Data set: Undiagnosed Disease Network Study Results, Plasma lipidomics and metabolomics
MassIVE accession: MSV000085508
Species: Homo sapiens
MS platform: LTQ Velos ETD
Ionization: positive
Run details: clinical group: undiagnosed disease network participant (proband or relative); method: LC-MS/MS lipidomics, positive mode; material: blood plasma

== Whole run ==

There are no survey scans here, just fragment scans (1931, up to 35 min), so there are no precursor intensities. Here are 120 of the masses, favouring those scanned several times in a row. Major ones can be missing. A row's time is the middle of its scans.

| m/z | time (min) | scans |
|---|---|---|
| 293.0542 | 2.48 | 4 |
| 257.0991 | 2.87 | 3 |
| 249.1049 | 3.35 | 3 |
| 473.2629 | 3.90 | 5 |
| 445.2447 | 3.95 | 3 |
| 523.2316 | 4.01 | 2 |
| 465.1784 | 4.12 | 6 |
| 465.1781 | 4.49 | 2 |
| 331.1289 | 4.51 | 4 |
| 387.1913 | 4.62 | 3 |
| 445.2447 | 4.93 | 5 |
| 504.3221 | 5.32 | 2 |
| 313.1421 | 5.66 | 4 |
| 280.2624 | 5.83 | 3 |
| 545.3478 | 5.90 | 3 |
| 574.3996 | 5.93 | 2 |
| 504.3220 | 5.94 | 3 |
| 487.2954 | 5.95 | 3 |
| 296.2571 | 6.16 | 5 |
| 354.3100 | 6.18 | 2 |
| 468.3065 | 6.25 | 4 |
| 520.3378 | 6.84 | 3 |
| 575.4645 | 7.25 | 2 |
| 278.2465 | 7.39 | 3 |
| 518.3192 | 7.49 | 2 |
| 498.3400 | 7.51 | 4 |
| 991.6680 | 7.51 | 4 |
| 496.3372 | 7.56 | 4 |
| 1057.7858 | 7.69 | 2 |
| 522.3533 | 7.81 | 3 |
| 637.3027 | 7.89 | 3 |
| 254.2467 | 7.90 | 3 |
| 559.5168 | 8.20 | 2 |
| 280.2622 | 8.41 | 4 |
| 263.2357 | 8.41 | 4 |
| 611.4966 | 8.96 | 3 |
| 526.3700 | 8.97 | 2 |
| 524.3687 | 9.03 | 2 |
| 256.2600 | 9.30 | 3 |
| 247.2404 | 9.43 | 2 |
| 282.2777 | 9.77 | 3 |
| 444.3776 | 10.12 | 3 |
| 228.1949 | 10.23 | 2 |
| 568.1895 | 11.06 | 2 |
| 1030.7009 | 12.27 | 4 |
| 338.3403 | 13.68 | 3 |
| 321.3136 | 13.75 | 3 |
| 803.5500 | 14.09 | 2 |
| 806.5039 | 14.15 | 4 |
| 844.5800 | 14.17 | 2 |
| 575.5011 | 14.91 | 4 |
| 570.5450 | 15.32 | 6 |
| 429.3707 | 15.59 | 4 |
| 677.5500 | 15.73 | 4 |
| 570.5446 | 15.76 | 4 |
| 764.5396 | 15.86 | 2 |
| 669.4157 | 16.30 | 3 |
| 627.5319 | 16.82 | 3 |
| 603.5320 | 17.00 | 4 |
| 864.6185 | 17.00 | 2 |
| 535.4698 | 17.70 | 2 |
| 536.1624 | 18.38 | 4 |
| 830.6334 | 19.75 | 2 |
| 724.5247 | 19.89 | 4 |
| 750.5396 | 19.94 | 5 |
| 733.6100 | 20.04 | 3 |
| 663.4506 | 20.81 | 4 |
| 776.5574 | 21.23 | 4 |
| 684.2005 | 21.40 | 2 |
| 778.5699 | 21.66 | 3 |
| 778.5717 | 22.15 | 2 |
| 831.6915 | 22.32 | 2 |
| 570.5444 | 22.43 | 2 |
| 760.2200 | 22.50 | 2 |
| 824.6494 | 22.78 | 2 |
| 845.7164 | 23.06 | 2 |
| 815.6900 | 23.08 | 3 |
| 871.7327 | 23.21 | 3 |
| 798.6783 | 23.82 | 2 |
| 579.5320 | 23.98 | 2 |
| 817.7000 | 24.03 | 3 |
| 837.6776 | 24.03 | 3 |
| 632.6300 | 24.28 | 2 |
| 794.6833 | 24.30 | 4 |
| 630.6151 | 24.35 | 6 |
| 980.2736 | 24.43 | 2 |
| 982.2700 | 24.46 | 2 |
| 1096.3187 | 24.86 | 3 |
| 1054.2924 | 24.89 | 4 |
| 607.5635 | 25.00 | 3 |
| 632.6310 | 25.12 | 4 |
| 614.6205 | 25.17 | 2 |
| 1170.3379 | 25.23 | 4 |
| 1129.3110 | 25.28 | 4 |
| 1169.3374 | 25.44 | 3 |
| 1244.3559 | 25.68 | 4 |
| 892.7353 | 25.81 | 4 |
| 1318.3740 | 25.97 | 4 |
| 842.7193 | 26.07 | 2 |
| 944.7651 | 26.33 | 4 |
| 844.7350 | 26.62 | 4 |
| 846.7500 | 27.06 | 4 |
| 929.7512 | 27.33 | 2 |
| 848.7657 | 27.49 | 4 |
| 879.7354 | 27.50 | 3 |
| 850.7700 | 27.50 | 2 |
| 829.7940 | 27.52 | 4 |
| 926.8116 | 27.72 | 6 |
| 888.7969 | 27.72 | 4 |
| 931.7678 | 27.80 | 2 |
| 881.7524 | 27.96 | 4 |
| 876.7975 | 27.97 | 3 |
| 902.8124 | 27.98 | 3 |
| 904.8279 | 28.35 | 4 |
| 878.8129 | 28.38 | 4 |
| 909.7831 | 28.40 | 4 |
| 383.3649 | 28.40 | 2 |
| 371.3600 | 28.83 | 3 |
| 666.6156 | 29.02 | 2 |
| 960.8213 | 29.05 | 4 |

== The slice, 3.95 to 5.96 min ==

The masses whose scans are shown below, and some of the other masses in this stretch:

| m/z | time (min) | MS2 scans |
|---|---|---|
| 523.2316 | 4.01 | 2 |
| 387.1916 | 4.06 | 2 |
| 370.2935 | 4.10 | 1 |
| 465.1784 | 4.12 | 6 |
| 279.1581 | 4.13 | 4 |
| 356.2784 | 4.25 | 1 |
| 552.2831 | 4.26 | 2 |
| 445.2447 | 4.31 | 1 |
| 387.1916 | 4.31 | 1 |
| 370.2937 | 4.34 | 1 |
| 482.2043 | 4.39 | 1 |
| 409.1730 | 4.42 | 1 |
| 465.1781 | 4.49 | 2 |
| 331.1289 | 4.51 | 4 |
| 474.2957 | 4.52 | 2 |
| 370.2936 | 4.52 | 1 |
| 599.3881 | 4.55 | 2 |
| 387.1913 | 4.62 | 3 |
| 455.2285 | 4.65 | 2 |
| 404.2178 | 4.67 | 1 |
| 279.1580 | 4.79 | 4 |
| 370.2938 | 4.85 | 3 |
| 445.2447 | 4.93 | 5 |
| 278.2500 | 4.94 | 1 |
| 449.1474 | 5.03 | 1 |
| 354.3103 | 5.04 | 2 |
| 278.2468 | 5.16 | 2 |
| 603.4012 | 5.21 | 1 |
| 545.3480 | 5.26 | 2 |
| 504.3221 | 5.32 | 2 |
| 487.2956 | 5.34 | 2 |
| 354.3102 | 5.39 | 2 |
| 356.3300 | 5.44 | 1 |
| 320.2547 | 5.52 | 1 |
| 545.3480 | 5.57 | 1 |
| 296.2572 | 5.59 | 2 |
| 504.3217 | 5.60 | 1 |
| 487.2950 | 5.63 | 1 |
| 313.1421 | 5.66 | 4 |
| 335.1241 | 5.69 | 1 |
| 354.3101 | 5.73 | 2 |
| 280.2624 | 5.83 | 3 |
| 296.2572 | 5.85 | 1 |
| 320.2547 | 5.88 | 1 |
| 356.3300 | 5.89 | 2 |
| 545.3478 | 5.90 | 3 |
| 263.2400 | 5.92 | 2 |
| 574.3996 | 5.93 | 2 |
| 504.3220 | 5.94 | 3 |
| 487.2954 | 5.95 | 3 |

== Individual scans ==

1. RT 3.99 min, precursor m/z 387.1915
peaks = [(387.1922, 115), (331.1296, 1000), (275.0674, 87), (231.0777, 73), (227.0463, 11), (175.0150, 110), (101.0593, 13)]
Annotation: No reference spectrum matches. Candidate ion formulas, none certain: C19H32O6P+, score 0.44. Neutral losses: C4H8 to 331.1296.

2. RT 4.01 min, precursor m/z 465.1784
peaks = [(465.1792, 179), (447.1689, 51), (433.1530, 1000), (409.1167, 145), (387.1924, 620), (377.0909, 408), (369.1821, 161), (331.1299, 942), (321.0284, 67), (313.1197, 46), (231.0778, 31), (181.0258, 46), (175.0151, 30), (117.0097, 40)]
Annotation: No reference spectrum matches. Candidate ion formulas, none certain: C20H35O8P2+, score 0.41. Neutral losses: CH4O to 433.1530, C4H8 to 409.1167.

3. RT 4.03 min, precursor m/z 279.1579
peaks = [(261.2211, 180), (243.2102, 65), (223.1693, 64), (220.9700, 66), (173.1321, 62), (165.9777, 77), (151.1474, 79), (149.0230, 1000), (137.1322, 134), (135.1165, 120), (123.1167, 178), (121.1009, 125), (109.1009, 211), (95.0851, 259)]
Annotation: Likely formula C16H22O4 ([M+H]+, ion C16H23O4+). Class: Benzene and substituted derivatives.
Peaks: 95.0851: C7H11+; 109.1009: C8H13+; 121.1009: C9H13+; 123.1167: C9H15+; 135.1165: C10H15+; 137.1322: C10H17+; 149.0230: C8H5O3+; 151.1474: C11H19+; 173.1321: C13H17+; 223.1693: C14H23O2+ loss of C2O2

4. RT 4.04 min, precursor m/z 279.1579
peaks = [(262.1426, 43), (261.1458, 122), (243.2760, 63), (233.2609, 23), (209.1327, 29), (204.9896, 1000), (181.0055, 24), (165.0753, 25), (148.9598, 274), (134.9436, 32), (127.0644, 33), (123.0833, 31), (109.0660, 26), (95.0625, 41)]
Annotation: The ion is C16H23O4+. This scan alone may not settle the call. Much of the strong signal is not assigned to this ion.

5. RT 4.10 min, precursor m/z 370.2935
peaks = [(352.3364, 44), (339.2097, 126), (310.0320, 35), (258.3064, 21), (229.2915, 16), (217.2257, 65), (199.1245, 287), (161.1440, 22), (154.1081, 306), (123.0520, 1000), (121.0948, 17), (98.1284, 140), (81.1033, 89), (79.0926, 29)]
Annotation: Best ion formula, uncertain: C21H40NO4+. This scan alone may not settle the call.

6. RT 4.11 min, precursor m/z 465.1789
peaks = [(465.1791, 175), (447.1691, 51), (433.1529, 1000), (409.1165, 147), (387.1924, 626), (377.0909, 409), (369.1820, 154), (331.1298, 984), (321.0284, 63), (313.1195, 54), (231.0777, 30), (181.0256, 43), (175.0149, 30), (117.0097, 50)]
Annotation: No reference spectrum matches. Candidate ion formulas, none certain: C20H35O8P2+, score 0.16. Neutral losses: CH4O to 433.1529, C4H8 to 409.1165.

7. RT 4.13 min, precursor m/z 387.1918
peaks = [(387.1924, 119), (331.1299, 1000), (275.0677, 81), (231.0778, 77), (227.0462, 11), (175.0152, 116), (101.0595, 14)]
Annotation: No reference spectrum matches. Candidate ion formulas, none certain: C19H32O6P+, score 0.21. Neutral losses: C4H8 to 331.1299.

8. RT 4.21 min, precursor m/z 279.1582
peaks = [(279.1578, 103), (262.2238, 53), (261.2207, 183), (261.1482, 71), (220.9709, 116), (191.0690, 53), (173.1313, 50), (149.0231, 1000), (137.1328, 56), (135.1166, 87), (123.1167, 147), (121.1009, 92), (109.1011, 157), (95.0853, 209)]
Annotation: Likely formula C16H22O4 ([M+H]+, ion C16H23O4+). Class: Benzene and substituted derivatives. This scan alone may not settle the call.
Peaks: 95.0853: C7H11+; 109.1011: C8H13+; 121.1009: C9H13+; 123.1167: C9H15+; 135.1166: C10H15+; 137.1328: C10H17+; 149.0231: C8H5O3+; 173.1313: C13H17+; 191.0690: C11H11O3+ loss of C5H12O; 261.1482: C16H21O3+ loss of H2O; 279.1578: C16H23O4+ precursor

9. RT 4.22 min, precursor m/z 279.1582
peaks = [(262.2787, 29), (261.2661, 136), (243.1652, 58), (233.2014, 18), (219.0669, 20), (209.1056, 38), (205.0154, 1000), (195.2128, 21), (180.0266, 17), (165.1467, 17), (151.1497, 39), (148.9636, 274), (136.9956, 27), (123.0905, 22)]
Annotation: The ion is C16H23O4+. This scan alone may not settle the call. Much of the strong signal is not assigned to this ion.

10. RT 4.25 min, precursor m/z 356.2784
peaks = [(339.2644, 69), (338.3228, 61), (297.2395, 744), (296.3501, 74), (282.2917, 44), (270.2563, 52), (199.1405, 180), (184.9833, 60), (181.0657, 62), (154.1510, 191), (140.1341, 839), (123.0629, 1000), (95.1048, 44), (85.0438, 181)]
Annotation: Best ion formula, uncertain: C20H38NO4+. This scan alone may not settle the call. Much of the strong signal is not assigned to this ion.

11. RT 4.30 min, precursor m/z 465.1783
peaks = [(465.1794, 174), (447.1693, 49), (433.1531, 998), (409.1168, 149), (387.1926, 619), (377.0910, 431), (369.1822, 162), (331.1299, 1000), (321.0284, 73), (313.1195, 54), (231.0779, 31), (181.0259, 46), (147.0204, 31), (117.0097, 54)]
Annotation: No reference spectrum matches. Candidate ion formulas, none certain: C20H35O8P2+, score 0.55. The first would be C20H34O8P2 as [M+H]+. If C20H35O8P2+: fragments: 447.1693 C20H33O7P2+, 433.1531 C19H31O7P2+, 409.1168 C16H27O8P2+, 377.0910 C15H23O7P2+, 369.1822 C19H30O5P+, 321.0284 C11H15O7P2+, 313.1195 C15H22O5P+, 181.0259 C5H10O5P+. Neutral losses: CH4O to 433.1531, C4H8 to 409.1168.

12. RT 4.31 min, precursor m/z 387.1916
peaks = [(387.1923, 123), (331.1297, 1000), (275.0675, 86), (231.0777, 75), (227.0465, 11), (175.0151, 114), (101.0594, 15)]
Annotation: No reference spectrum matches. Candidate ion formulas, none certain: C19H32O6P+, score 0.35. Neutral losses: C4H8 to 331.1297.

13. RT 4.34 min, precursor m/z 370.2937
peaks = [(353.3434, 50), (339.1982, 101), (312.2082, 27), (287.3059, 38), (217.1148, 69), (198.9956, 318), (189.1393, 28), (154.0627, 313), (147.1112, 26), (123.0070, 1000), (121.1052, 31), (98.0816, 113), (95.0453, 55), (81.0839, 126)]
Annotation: Best ion formula, uncertain: C21H40NO4+. This scan alone may not settle the call.
Peaks: 154.0627: C8H10O3+•

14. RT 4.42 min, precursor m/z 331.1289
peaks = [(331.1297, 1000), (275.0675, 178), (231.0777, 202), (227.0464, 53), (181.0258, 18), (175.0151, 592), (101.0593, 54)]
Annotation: Best ion formula, uncertain: C15H24O6P+.
Possible structures for C15H23O6P [M+H]+ (probability): CCCCOP(=O)(OCC1(CO)COC1)Oc1ccccc1 (in silico) 0.15; other 0.85
Peaks: 101.0593: C5H9O2+; 175.0151: C6H8O4P+; 227.0464: C10H12O4P+; 231.0777: C10H16O4P+; 275.0675: C11H16O6P+ loss of C4H8; 331.1297: C15H24O6P+ precursor

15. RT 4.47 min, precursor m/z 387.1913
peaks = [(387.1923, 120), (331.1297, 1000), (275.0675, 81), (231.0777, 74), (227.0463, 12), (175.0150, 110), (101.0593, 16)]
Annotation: Best ion formula, uncertain: C21H32KO4+. Another ion of the same compound would help confirm this.
Peaks: 175.0150: C8H8KO2+; 231.0777: C12H16KO2+; 275.0675: C13H16KO4+; 331.1297: C17H24KO4+ loss of C4H8; 387.1923: C21H32KO4+ precursor

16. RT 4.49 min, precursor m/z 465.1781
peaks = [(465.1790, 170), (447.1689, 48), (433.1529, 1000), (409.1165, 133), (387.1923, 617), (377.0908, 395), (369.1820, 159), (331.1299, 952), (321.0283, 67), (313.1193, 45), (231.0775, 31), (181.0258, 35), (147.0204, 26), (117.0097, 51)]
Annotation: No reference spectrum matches. Candidate ion formulas, none certain: C20H35O8P2+, score 0.63. The first would be C20H34O8P2 as [M+H]+. If C20H35O8P2+: fragments: 447.1689 C20H33O7P2+, 433.1529 C19H31O7P2+, 409.1165 C16H27O8P2+, 377.0908 C15H23O7P2+, 369.1820 C19H30O5P+, 321.0283 C11H15O7P2+, 313.1193 C15H22O5P+. Neutral losses: CH4O to 433.1529, C4H8 to 409.1165.

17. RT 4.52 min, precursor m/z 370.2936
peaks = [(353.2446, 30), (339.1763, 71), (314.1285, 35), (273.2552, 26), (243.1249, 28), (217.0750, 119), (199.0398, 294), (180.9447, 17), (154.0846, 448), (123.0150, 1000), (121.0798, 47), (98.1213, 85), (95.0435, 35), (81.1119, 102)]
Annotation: Best ion formula, uncertain: C21H40NO4+. This scan alone may not settle the call.

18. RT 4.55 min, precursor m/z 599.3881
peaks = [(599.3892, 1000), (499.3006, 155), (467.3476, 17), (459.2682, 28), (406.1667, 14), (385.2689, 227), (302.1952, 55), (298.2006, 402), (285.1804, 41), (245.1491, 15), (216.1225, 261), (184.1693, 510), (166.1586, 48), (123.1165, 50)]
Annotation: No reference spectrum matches. Candidate ion formulas, none certain: C31H55N2O9+, score 0.31. Low-mass fragments fit 166.1586 C11H20N+, 123.1165 C9H15+.

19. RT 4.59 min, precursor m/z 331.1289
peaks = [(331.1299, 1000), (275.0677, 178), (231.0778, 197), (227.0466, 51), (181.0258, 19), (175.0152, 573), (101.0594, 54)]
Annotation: Best ion formula, uncertain: C15H24O6P+.
Possible structures for C15H23O6P [M+H]+ (probability): CCCCOP(=O)(OCC1(CO)COC1)Oc1ccccc1 (in silico) 0.15; other 0.85
Peaks: 101.0594: C5H9O2+; 175.0152: C6H8O4P+; 227.0466: C10H12O4P+; 231.0778: C10H16O4P+; 275.0677: C11H16O6P+ loss of C4H8; 331.1299: C15H24O6P+ precursor

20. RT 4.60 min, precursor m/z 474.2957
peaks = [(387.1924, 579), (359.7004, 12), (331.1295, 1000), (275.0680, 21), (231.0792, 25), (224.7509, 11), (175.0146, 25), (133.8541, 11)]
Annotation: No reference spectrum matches. Candidate ion formulas, none certain: C24H45NO6P+, score 0.64. The first would be C24H44NO6P as [M+H]+. If C24H45NO6P+: fragment formulas: 387.1924 C19H32O6P+, 331.1295 C15H24O6P+.

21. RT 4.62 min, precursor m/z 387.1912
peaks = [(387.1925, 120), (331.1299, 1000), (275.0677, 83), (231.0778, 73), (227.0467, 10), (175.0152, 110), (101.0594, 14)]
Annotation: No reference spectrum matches. Candidate ion formulas, none certain: C19H32O6P+, score 0.56; C24H28NaO3+, score 0.09. If C19H32O6P+: assigned product ions: 331.1299 C15H24O6P+, 275.0677 C11H16O6P+, 231.0778 C10H16O4P+, 175.0152 C6H8O4P+. Neutral losses: C4H8 to 331.1299.

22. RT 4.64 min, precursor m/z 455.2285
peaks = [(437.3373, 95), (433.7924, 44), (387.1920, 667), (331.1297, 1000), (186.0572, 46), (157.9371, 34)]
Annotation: Best ion formula, uncertain: C25H27N8O+. This scan alone may not settle the call.
Peaks: 331.1297: C18H15N6O+; 387.1920: C22H23N6O+ loss of C3H4N2

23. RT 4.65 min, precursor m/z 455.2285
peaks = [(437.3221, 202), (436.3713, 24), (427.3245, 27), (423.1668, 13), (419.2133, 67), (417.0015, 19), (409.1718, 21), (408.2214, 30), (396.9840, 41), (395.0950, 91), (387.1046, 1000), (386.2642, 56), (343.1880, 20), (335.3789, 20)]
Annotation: Best ion formula, uncertain: C25H27N8O+. This scan alone may not settle the call. Much of the strong signal is not assigned to this ion.

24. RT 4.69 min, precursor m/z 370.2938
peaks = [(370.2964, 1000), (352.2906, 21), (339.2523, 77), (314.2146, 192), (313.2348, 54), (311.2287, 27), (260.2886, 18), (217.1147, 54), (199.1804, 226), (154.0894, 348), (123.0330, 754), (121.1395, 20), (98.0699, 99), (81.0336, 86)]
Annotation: Best ion formula, uncertain: C21H40NO4+. This scan alone may not settle the call.

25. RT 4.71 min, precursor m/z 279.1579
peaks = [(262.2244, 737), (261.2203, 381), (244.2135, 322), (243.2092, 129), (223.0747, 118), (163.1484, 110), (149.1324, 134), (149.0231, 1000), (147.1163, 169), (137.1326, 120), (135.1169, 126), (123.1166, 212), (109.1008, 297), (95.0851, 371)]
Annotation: Likely formula C16H22O4 ([M+H]+, ion C16H23O4+). Class: Benzene and substituted derivatives.
Possible structures for C16H22O4 [M+H]+ (probability): Dibutyl phthalate, CCCCOC(=O)c1ccccc1C(=O)OCCCC 0.14; Diisobutyl phthalate, CC(C)COC(=O)c1ccccc1C(=O)OCC(C)C 0.11; MEHP, CCCCC(CC)COC(=O)c1ccccc1C(=O)O 0.04; Octyl hydrogen phthalate, CCCCCCCCOC(=O)c1ccccc1C(=O)O 0.03; other 0.68
Peaks: 95.0851: C7H11+; 109.1008: C8H13+; 123.1166: C9H15+; 135.1169: C10H15+; 137.1326: C10H17+; 147.1163: C11H15+; 149.0231: C8H5O3+; 149.1324: C11H17+; 163.1484: C12H19+

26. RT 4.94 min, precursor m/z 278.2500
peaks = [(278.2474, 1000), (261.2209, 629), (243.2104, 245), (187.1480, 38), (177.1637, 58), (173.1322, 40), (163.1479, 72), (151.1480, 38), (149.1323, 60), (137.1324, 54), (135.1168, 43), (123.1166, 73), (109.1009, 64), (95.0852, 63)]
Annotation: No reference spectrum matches. No confident formula.

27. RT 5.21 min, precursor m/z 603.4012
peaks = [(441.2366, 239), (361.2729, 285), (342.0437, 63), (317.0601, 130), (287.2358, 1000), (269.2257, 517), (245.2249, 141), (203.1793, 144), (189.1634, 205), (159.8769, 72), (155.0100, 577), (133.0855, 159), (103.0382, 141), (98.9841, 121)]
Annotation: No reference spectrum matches. No confident formula. Low-mass fragments fit 133.0855 C6H13O3+, 103.0382 C4H7O3+.

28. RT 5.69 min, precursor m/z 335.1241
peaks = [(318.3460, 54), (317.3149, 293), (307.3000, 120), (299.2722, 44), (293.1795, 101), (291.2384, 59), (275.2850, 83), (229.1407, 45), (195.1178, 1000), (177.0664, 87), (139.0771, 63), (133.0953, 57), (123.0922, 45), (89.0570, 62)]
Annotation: Best ion formula, uncertain: C19H20NaO4+. Another ion of the same compound would help confirm this.

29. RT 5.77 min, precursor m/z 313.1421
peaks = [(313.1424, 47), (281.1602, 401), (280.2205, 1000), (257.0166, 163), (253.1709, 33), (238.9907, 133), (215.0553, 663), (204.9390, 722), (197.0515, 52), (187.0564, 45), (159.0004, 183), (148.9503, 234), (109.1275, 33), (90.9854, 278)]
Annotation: Best ion formula, uncertain: C19H21O4+. This scan alone may not settle the call. Much of the strong signal is not assigned to this ion.

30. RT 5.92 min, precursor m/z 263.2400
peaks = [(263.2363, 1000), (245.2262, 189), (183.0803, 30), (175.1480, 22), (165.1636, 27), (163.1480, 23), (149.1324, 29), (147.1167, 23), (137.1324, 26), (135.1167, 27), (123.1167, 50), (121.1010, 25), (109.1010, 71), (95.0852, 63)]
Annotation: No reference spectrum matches. No confident formula.

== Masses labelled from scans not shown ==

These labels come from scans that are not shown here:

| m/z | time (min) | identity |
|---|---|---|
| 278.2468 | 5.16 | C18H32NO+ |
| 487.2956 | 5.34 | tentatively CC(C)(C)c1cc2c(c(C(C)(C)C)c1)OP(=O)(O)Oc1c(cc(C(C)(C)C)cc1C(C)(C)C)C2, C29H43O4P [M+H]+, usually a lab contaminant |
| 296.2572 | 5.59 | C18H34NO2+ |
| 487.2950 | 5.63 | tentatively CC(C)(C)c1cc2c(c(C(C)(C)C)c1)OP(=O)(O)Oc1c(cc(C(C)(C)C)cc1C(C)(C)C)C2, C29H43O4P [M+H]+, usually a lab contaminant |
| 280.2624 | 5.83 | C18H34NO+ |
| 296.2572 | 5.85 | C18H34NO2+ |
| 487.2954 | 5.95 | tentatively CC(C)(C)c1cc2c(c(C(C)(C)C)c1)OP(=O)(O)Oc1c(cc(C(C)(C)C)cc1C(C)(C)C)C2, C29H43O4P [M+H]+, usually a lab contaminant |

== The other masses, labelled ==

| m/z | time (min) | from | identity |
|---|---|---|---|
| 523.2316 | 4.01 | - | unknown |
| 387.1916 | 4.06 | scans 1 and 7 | unknown |
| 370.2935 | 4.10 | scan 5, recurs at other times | tentatively C21H40NO4+ (perhaps background, or a peak's tail) |
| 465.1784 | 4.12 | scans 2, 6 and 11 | unknown |
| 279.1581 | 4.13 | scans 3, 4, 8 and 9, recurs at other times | probably C16H22O4 [M+H]+ (perhaps background, or a peak's tail) |
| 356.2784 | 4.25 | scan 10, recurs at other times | tentatively C20H38NO4+ (the spectrum may be mixed) (perhaps background, or a peak's tail) |
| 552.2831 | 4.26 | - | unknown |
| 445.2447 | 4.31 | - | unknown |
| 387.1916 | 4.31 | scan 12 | unknown |
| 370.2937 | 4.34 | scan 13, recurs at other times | tentatively C21H40NO4+ (perhaps background, or a peak's tail) |
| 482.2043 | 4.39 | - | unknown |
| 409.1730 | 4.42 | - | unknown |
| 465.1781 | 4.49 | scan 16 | unknown |
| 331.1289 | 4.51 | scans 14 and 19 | tentatively C15H24O6P+ |
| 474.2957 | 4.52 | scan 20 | unknown |
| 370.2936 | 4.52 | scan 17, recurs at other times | tentatively C21H40NO4+ (perhaps background, or a peak's tail) |
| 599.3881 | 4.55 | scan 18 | unknown |
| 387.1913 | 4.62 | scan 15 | tentatively C21H32KO4+ |
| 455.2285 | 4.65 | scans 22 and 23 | tentatively C25H27N8O+ |
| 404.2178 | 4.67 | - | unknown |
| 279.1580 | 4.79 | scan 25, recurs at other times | probably C16H22O4 [M+H]+ (perhaps background, or a peak's tail) |
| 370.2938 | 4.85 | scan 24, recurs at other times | tentatively C21H40NO4+ (perhaps background, or a peak's tail) |
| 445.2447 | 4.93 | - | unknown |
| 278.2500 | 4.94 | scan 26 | unknown |
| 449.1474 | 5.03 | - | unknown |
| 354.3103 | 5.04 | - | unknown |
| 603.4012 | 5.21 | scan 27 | unknown |
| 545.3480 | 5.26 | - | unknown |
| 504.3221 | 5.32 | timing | probably [M+NH4]+ of the molecule that gives 487.2956 (C29H43O4P), usually a lab contaminant |
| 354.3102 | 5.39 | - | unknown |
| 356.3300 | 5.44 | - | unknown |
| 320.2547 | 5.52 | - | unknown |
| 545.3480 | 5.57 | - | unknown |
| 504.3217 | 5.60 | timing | probably [M+NH4]+ of the molecule that gives 487.2950 (C29H43O4P), usually a lab contaminant |
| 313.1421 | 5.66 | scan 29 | tentatively C19H21O4+ (the spectrum may be mixed) |
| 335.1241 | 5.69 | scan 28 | tentatively C19H20NaO4+ |
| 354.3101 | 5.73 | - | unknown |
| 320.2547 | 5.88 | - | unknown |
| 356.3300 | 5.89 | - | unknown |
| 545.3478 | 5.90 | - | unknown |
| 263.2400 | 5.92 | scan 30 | unknown |
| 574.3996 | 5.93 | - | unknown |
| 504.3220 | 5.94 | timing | probably [M+NH4]+ of the molecule that gives 487.2954 (C29H43O4P), usually a lab contaminant |

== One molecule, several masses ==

- At 5.34 min, 2 masses probably come from one molecule, tentatively CC(C)(C)c1cc2c(c(C(C)(C)C)c1)OP(=O)(O)Oc1c(cc(C(C)(C)C)cc1C(C)(C)C)C2 (C29H43O4P), usually a lab contaminant: 487.2956 [M+H]+ and 504.3221 [M+NH4]+.
- At 5.63 min, 2 masses probably come from one molecule, tentatively CC(C)(C)c1cc2c(c(C(C)(C)C)c1)OP(=O)(O)Oc1c(cc(C(C)(C)C)cc1C(C)(C)C)C2 (C29H43O4P), usually a lab contaminant: 487.2950 [M+H]+ and 504.3217 [M+NH4]+.
- At 5.95 min, 2 masses probably come from one molecule, tentatively CC(C)(C)c1cc2c(c(C(C)(C)C)c1)OP(=O)(O)Oc1c(cc(C(C)(C)C)cc1C(C)(C)C)C2 (C29H43O4P), usually a lab contaminant: 487.2954 [M+H]+ and 504.3220 [M+NH4]+.